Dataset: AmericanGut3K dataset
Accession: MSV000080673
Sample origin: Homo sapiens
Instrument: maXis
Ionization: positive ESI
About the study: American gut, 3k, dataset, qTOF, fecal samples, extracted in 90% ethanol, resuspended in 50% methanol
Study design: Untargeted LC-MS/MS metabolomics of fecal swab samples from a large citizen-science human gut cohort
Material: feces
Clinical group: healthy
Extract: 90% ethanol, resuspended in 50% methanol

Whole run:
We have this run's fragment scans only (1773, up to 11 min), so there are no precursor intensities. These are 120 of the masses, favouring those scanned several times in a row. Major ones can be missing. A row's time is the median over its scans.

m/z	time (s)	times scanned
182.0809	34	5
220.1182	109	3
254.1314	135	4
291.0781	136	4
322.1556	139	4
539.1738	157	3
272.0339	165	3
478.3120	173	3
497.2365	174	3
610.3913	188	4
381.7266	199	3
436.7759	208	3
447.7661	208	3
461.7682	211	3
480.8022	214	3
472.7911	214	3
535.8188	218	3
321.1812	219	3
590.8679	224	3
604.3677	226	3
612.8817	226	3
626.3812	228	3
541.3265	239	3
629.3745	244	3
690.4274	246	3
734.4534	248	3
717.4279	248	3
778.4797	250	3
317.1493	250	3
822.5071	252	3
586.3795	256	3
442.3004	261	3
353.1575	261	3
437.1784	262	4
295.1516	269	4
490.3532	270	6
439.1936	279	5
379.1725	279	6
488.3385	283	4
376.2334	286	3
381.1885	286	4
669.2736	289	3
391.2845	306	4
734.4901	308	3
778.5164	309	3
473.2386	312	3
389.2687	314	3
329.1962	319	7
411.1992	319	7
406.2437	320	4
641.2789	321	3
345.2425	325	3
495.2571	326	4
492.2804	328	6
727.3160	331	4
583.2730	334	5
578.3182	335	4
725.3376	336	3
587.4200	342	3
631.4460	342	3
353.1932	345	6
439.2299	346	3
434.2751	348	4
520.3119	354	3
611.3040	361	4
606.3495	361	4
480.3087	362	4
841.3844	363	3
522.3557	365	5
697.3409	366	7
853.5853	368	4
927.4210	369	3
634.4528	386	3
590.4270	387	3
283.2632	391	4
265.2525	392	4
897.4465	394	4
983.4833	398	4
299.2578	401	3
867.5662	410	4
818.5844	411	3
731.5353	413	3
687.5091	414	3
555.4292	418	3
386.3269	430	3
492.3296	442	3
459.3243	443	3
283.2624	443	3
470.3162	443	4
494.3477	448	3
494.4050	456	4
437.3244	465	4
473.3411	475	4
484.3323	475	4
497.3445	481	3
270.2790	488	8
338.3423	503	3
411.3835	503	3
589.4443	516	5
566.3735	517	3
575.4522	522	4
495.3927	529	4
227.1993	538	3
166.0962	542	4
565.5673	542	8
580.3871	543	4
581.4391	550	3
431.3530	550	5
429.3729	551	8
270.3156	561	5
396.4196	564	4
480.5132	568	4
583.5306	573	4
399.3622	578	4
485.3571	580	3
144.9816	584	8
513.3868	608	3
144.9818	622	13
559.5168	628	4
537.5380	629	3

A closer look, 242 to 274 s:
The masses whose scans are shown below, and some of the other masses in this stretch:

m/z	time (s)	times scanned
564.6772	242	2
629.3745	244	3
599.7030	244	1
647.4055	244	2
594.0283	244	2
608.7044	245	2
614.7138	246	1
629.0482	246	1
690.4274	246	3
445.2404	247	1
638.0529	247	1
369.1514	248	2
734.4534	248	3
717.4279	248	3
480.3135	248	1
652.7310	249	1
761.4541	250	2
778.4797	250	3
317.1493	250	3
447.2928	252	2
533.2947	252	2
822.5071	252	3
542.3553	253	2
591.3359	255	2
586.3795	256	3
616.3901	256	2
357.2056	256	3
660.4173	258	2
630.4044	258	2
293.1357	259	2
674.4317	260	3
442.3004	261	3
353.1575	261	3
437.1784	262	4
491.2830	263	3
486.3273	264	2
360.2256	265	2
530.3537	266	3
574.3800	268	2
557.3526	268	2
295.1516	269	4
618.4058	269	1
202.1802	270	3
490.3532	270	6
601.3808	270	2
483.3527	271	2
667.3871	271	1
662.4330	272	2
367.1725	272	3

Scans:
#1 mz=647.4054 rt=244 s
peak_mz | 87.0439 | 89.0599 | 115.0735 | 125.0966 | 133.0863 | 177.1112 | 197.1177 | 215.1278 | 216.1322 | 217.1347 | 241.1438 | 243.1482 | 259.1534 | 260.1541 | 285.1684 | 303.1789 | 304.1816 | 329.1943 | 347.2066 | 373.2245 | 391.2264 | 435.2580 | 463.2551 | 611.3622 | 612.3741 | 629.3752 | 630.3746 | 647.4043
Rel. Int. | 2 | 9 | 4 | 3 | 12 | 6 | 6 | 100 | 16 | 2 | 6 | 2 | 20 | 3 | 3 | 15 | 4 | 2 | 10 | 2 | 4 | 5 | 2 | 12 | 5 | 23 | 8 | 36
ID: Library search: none. No formula scored well. Low-mass fragments fit 89.0599 C4H9O2+.

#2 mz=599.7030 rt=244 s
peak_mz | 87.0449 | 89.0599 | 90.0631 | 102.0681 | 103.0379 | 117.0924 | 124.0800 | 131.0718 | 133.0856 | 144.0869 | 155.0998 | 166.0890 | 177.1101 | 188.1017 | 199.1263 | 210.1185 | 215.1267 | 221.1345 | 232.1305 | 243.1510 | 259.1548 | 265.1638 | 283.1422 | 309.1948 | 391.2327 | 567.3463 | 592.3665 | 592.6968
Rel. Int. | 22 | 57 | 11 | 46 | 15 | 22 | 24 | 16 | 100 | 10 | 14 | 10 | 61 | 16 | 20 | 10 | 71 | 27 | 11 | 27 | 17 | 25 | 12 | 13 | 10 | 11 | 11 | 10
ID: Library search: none. No formula scored well. Low-mass fragments fit 103.0379 C4H7O3+, 89.0599 C4H9O2+. Often a marker: 89.0599 (polyethylene glycol unit); isomers are possible.

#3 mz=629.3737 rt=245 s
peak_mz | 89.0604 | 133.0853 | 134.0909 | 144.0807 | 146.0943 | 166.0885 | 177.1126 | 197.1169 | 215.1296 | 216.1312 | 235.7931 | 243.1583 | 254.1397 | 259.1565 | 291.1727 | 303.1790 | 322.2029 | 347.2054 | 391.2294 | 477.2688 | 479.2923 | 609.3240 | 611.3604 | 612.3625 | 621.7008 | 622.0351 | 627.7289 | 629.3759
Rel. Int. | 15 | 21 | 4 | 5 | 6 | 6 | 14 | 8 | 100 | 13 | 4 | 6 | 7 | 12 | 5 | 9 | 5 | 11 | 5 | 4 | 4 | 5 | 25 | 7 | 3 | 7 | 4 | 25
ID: Ion C29H57O14+, likely [M+H]+ of C29H56O14; structure open.

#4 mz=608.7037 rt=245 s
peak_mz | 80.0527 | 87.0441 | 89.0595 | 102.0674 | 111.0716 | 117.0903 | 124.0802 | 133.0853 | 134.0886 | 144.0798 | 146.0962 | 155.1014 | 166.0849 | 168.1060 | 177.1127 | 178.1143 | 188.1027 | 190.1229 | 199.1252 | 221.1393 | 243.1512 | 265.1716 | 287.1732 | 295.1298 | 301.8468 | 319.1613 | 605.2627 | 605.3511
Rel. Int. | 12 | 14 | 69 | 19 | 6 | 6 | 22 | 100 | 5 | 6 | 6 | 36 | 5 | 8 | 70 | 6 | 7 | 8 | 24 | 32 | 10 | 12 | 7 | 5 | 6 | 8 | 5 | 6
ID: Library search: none. No formula scored well. Low-mass fragments fit 146.0962 C10H12N+, 144.0798 C10H10N+, 89.0595 C4H9O2+, 87.0441 C4H7O2+. Often a marker: 89.0595 (polyethylene glycol unit); isomers are possible.

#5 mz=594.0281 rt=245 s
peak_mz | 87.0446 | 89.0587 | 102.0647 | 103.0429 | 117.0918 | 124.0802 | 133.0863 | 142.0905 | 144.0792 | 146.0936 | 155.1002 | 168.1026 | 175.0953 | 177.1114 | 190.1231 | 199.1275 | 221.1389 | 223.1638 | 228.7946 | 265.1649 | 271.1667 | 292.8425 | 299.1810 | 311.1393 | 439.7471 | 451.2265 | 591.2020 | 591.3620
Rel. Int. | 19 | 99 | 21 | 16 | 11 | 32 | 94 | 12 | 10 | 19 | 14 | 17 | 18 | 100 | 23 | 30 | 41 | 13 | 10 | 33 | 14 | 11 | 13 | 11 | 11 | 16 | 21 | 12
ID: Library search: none. No formula scored well. Low-mass fragments fit 168.1026 C9H14NO2+, 89.0587 C4H9O2+, 87.0446 C4H7O2+. Often a marker: 89.0587 (polyethylene glycol unit); isomers are possible.

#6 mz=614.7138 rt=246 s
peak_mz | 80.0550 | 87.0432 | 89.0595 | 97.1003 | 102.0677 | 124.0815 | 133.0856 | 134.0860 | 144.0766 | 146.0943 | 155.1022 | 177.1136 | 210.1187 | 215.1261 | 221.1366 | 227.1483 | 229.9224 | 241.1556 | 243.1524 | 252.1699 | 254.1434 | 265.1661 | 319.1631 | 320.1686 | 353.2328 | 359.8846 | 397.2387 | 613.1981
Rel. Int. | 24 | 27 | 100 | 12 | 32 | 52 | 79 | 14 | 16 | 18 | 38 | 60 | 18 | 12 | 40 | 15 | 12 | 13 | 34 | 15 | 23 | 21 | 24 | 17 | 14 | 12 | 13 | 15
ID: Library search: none. No formula scored well. Low-mass fragments fit 97.1003 C7H13+, 89.0595 C4H9O2+, 87.0432 C4H7O2+. Often a marker: 89.0595 (polyethylene glycol unit); isomers are possible.

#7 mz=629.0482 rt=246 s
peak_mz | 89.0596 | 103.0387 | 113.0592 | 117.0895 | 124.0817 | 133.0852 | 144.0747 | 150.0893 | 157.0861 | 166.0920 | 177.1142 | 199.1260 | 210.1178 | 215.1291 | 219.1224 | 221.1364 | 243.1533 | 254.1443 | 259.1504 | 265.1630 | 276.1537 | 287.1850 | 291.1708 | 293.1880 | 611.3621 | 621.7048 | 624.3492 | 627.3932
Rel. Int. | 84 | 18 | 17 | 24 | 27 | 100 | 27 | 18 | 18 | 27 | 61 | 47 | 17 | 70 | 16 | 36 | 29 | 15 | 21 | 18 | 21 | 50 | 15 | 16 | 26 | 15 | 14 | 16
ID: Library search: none. No formula scored well. Low-mass fragments fit 157.0861 C8H13O3+, 103.0387 C4H7O3+, 89.0596 C4H9O2+. Often a marker: 89.0596 (polyethylene glycol unit); isomers are possible.

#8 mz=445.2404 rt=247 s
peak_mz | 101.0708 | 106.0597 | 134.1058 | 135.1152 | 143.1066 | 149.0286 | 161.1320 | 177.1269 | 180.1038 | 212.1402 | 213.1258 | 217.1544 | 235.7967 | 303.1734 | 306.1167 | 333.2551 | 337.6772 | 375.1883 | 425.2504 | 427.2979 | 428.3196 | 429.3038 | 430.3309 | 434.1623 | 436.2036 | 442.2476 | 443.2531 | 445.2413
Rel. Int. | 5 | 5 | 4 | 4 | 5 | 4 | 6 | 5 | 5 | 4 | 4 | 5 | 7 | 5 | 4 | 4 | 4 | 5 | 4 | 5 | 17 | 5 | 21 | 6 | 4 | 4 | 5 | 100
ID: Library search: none. No formula scored well. Low-mass fragments fit 161.1320 C12H17+, 101.0708 C4H9N2O+.

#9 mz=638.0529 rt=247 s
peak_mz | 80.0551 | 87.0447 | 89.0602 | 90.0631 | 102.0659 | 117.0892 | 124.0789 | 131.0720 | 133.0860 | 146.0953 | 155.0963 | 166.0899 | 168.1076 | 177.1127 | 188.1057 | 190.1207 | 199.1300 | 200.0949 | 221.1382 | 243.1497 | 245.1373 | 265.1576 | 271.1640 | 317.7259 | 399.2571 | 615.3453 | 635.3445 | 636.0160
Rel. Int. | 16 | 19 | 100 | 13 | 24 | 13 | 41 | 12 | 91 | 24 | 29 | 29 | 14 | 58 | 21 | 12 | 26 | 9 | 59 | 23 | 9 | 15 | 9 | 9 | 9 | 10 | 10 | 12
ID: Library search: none. No formula scored well. Low-mass fragments fit 89.0602 C4H9O2+, 87.0447 C4H7O2+. Often a marker: 89.0602 (polyethylene glycol unit); isomers are possible.

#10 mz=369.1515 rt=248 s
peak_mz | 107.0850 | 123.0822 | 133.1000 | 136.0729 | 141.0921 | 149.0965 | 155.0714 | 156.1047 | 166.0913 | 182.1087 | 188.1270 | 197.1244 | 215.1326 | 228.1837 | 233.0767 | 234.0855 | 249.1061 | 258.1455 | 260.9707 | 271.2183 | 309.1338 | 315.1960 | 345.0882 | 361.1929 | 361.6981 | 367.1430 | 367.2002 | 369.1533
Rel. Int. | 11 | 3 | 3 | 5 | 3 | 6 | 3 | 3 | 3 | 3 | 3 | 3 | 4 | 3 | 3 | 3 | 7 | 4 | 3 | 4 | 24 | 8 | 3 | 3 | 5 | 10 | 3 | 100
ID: Ion formula probably C16H26NaO8+.

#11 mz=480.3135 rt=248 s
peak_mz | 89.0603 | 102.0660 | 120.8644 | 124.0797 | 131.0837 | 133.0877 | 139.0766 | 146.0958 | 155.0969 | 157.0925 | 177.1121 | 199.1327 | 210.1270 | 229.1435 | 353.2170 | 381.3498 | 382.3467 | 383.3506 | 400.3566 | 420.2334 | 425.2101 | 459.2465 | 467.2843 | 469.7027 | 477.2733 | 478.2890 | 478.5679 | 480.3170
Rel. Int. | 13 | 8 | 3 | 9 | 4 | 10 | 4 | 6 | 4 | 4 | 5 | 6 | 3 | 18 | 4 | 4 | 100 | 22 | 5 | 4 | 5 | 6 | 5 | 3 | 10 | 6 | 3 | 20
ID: Ion formula probably C27H46NO4S+. Class: Steroids and steroid derivatives.
Ranked candidates for C27H47NO5S [M+H-H2O]+: CC(C)CCCC(C)C1CCC2C3CC(=NO)C4CC(OS(=O)(=O)O)CCC4(C)C3CCC12C: 0.14; CC(C)CCCC(C)C1CCC2C3CC(OS(=O)(=O)O)C4CC(=NO)CCC4(C)C3CCC12C: 0.03; something else: 0.83
Peak assignments: 146.0958 C10H12N+; 199.1327 C11H19O3+; 229.1435 C12H21O4+; 382.3467 C27H44N+ loss of H2O4S; 400.3566 C27H46NO+ loss of SO3; 480.3170 C27H46NO4S+ precursor

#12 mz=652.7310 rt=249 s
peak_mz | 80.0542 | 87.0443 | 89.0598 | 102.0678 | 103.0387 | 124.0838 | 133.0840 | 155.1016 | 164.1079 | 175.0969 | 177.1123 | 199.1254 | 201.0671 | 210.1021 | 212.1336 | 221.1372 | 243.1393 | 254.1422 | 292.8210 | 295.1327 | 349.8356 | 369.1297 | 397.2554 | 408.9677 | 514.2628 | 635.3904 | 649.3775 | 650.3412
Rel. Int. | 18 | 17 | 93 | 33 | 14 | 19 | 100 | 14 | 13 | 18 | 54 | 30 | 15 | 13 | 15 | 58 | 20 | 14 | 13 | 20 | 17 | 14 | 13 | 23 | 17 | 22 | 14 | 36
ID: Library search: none. No formula scored well. Low-mass fragments fit 103.0387 C4H7O3+, 89.0598 C4H9O2+, 87.0443 C4H7O2+. Often a marker: 89.0598 (polyethylene glycol unit); isomers are possible.

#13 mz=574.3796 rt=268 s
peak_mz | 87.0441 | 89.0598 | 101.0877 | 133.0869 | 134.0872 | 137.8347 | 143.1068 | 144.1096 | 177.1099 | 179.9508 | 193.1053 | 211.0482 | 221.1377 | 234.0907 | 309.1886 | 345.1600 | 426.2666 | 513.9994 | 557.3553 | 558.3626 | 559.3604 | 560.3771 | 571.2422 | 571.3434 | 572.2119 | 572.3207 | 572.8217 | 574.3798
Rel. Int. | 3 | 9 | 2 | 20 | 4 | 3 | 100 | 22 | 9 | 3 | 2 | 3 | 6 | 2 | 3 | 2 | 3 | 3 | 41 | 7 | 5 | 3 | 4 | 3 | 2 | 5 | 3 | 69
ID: Tentatively CCCCCC(=O)OCCOCCOCCOCCOCCOCCOCCOCCOCCOCCO (C26H52O12, [M+NH4]+). Class: Fatty Acyls.
Ranked candidates for C26H52O12 [M+NH4]+: CCCCCC(=O)OCCOCCOCCOCCOCCOCCOCCOCCOCCOCCO: 0.68; CCC(C)(C)C(=O)OCCOCCOCCOCCOCCOCCOCCOCCOCCOCCO: 0.04; something else: 0.28
Peak assignments: 89.0598 C4H9O2+; 143.1068 C8H15O2+; 221.1377 C10H21O5+; 557.3553 C26H53O12+ loss of NH3; 574.3798 C26H56NO12+ precursor

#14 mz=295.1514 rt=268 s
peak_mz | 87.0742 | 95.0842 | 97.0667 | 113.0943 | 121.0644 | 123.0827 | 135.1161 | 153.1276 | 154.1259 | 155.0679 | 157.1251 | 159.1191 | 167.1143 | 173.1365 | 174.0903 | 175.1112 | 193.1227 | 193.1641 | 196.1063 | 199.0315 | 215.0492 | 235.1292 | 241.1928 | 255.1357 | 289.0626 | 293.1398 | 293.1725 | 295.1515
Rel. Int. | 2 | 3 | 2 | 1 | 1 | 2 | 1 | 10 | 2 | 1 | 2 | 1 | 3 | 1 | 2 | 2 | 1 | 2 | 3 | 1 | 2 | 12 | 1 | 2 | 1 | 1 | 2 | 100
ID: Ion formula probably C14H24NaO5+.

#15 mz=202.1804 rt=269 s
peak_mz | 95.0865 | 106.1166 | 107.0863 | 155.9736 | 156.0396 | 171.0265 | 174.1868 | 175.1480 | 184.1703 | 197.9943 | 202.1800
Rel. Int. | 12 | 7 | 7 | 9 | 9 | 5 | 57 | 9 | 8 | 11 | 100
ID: Ion formula C11H24NO2+; adduct and structure open. This scan alone may not settle the call.

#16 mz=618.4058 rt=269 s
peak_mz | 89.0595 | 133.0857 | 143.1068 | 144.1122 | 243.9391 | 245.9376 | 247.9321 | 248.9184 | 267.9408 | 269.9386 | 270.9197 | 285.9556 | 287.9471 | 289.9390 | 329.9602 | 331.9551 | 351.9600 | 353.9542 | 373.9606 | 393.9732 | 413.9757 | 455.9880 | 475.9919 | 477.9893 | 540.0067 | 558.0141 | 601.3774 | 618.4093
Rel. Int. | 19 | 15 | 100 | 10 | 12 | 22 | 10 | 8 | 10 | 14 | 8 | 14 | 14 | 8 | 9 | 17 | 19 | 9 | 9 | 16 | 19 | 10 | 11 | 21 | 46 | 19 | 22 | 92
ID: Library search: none. No formula scored well. Precursor loses NH3 to 601.3774. Low-mass fragments fit 143.1068 C8H15O2+, 89.0595 C4H9O2+. Often a marker: 89.0595 (polyethylene glycol unit); isomers are possible.

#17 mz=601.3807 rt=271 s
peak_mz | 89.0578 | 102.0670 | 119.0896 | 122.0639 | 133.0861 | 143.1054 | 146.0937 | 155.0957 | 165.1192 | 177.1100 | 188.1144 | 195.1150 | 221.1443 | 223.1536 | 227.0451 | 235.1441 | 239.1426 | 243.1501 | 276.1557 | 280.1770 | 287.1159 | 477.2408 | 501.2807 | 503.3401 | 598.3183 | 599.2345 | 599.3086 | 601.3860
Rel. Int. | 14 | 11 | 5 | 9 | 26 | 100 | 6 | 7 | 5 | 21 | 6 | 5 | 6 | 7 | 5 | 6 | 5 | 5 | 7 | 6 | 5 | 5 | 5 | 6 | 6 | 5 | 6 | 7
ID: Ion formula probably C28H57O13+.
Peak assignments: 143.1054 C8H15O2+; 223.1536 C10H23O5+; 239.1426 C17H19O+

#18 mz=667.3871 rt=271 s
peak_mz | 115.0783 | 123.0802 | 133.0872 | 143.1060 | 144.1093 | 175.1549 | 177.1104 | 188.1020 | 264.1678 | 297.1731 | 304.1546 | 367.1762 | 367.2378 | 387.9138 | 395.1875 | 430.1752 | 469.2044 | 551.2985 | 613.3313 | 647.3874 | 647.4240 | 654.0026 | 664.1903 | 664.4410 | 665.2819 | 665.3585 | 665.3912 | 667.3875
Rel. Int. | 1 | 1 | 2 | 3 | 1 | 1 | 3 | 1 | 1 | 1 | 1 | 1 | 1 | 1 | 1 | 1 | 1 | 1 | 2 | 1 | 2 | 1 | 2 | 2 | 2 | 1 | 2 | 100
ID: Ion formula C30H60NaO14+; adduct and structure open. Another ion of the same compound would help confirm this.

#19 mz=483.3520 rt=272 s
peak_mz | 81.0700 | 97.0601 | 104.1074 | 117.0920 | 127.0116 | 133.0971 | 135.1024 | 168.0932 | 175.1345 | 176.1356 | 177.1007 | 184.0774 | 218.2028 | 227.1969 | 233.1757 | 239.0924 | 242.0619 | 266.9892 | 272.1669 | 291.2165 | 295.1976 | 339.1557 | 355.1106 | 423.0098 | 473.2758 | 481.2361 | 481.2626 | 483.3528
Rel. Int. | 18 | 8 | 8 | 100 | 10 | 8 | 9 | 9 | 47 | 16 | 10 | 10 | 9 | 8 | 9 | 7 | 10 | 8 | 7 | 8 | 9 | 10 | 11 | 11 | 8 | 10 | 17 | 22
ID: Ion formula C24H51O9+; adduct and structure open.

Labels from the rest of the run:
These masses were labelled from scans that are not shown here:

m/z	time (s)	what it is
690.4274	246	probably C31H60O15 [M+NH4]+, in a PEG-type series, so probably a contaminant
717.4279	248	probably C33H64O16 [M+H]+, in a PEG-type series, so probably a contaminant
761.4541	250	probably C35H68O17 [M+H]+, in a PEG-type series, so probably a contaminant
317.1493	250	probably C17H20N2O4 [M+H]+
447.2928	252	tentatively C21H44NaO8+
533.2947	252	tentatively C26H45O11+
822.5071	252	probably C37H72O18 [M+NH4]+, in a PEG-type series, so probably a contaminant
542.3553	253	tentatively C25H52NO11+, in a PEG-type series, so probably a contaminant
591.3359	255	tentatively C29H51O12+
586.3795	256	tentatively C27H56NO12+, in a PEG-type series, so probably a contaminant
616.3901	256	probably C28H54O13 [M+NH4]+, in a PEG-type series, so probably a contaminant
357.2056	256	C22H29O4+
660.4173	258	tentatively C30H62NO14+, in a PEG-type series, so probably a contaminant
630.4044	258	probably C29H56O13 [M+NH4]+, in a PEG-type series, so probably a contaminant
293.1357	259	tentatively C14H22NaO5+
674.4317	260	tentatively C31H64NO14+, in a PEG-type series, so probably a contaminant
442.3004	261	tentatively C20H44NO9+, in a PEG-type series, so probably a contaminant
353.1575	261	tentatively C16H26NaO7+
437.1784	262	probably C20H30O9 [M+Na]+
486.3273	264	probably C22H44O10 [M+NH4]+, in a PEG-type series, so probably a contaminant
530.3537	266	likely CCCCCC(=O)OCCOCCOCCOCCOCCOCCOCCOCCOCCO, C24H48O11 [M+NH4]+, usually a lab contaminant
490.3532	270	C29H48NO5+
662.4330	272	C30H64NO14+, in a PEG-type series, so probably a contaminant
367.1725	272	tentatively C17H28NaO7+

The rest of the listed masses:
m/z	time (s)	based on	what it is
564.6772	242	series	probably an ethoxylated polymer, in a series with steps of C2H4O
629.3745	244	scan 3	probably C29H56O14 [M+H]+, in a PEG-type series, so probably a contaminant
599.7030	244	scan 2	unlabelled
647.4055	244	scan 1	unlabelled
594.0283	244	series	probably an ethoxylated polymer, in a series with steps of C2H4O
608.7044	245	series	probably an ethoxylated polymer, in a series with steps of C2H4O
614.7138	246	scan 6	unlabelled
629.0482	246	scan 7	unlabelled
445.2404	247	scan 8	unlabelled
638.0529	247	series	probably an ethoxylated polymer, in a series with steps of C2H4O
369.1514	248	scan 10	tentatively C16H26NaO8+
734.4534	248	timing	probably [M+NH4]+ of the molecule that gives 717.4279 (C33H64O16), in a PEG-type series, so probably a contaminant
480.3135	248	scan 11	tentatively C27H46NO4S+
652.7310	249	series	probably an ethoxylated polymer, in a series with steps of C2H4O
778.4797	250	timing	probably [M+NH4]+ of the molecule that gives 761.4541 (C35H68O17), in a PEG-type series, so probably a contaminant
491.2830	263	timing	probably [M+Na]+ of the molecule that gives 486.3273 (C22H44O10), in a PEG-type series, so probably a contaminant
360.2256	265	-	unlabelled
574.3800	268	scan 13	tentatively CCCCCC(=O)OCCOCCOCCOCCOCCOCCOCCOCCOCCOCCO, C26H52O12 [M+NH4]+, usually a lab contaminant
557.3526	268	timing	probably [M+H]+ of the molecule that gives 574.3800 (tentatively CCCCCC(=O)OCCOCCOCCOCCOCCOCCOCCOCCOCCOCCO), usually a lab contaminant
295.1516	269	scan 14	tentatively C14H24NaO5+
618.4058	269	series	probably an ethoxylated polymer, in a series with steps of C2H4O
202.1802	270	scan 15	probably C11H24NO2+
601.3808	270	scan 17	tentatively C28H57O13+, in a PEG-type series, so probably a contaminant
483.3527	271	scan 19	probably C24H51O9+
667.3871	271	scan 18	probably C30H60NaO14+

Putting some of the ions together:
- At 248 s, 2 masses probably come from one molecule, C33H64O16, in a PEG-type series, so probably a contaminant: 717.4279 [M+H]+ and 734.4534 [M+NH4]+.
- At 250 s, 2 masses probably come from one molecule, C35H68O17, in a PEG-type series, so probably a contaminant: 761.4541 [M+H]+ and 778.4797 [M+NH4]+.
- At 264 s, 2 masses probably come from one molecule, C22H44O10, in a PEG-type series, so probably a contaminant: 486.3273 [M+NH4]+ and 491.2830 [M+Na]+.
- At 268 s, 2 masses probably come from one molecule, tentatively CCCCCC(=O)OCCOCCOCCOCCOCCOCCOCCOCCOCCOCCO (C26H52O12), usually a lab contaminant: 574.3800 [M+NH4]+ and 557.3526 [M+H]+.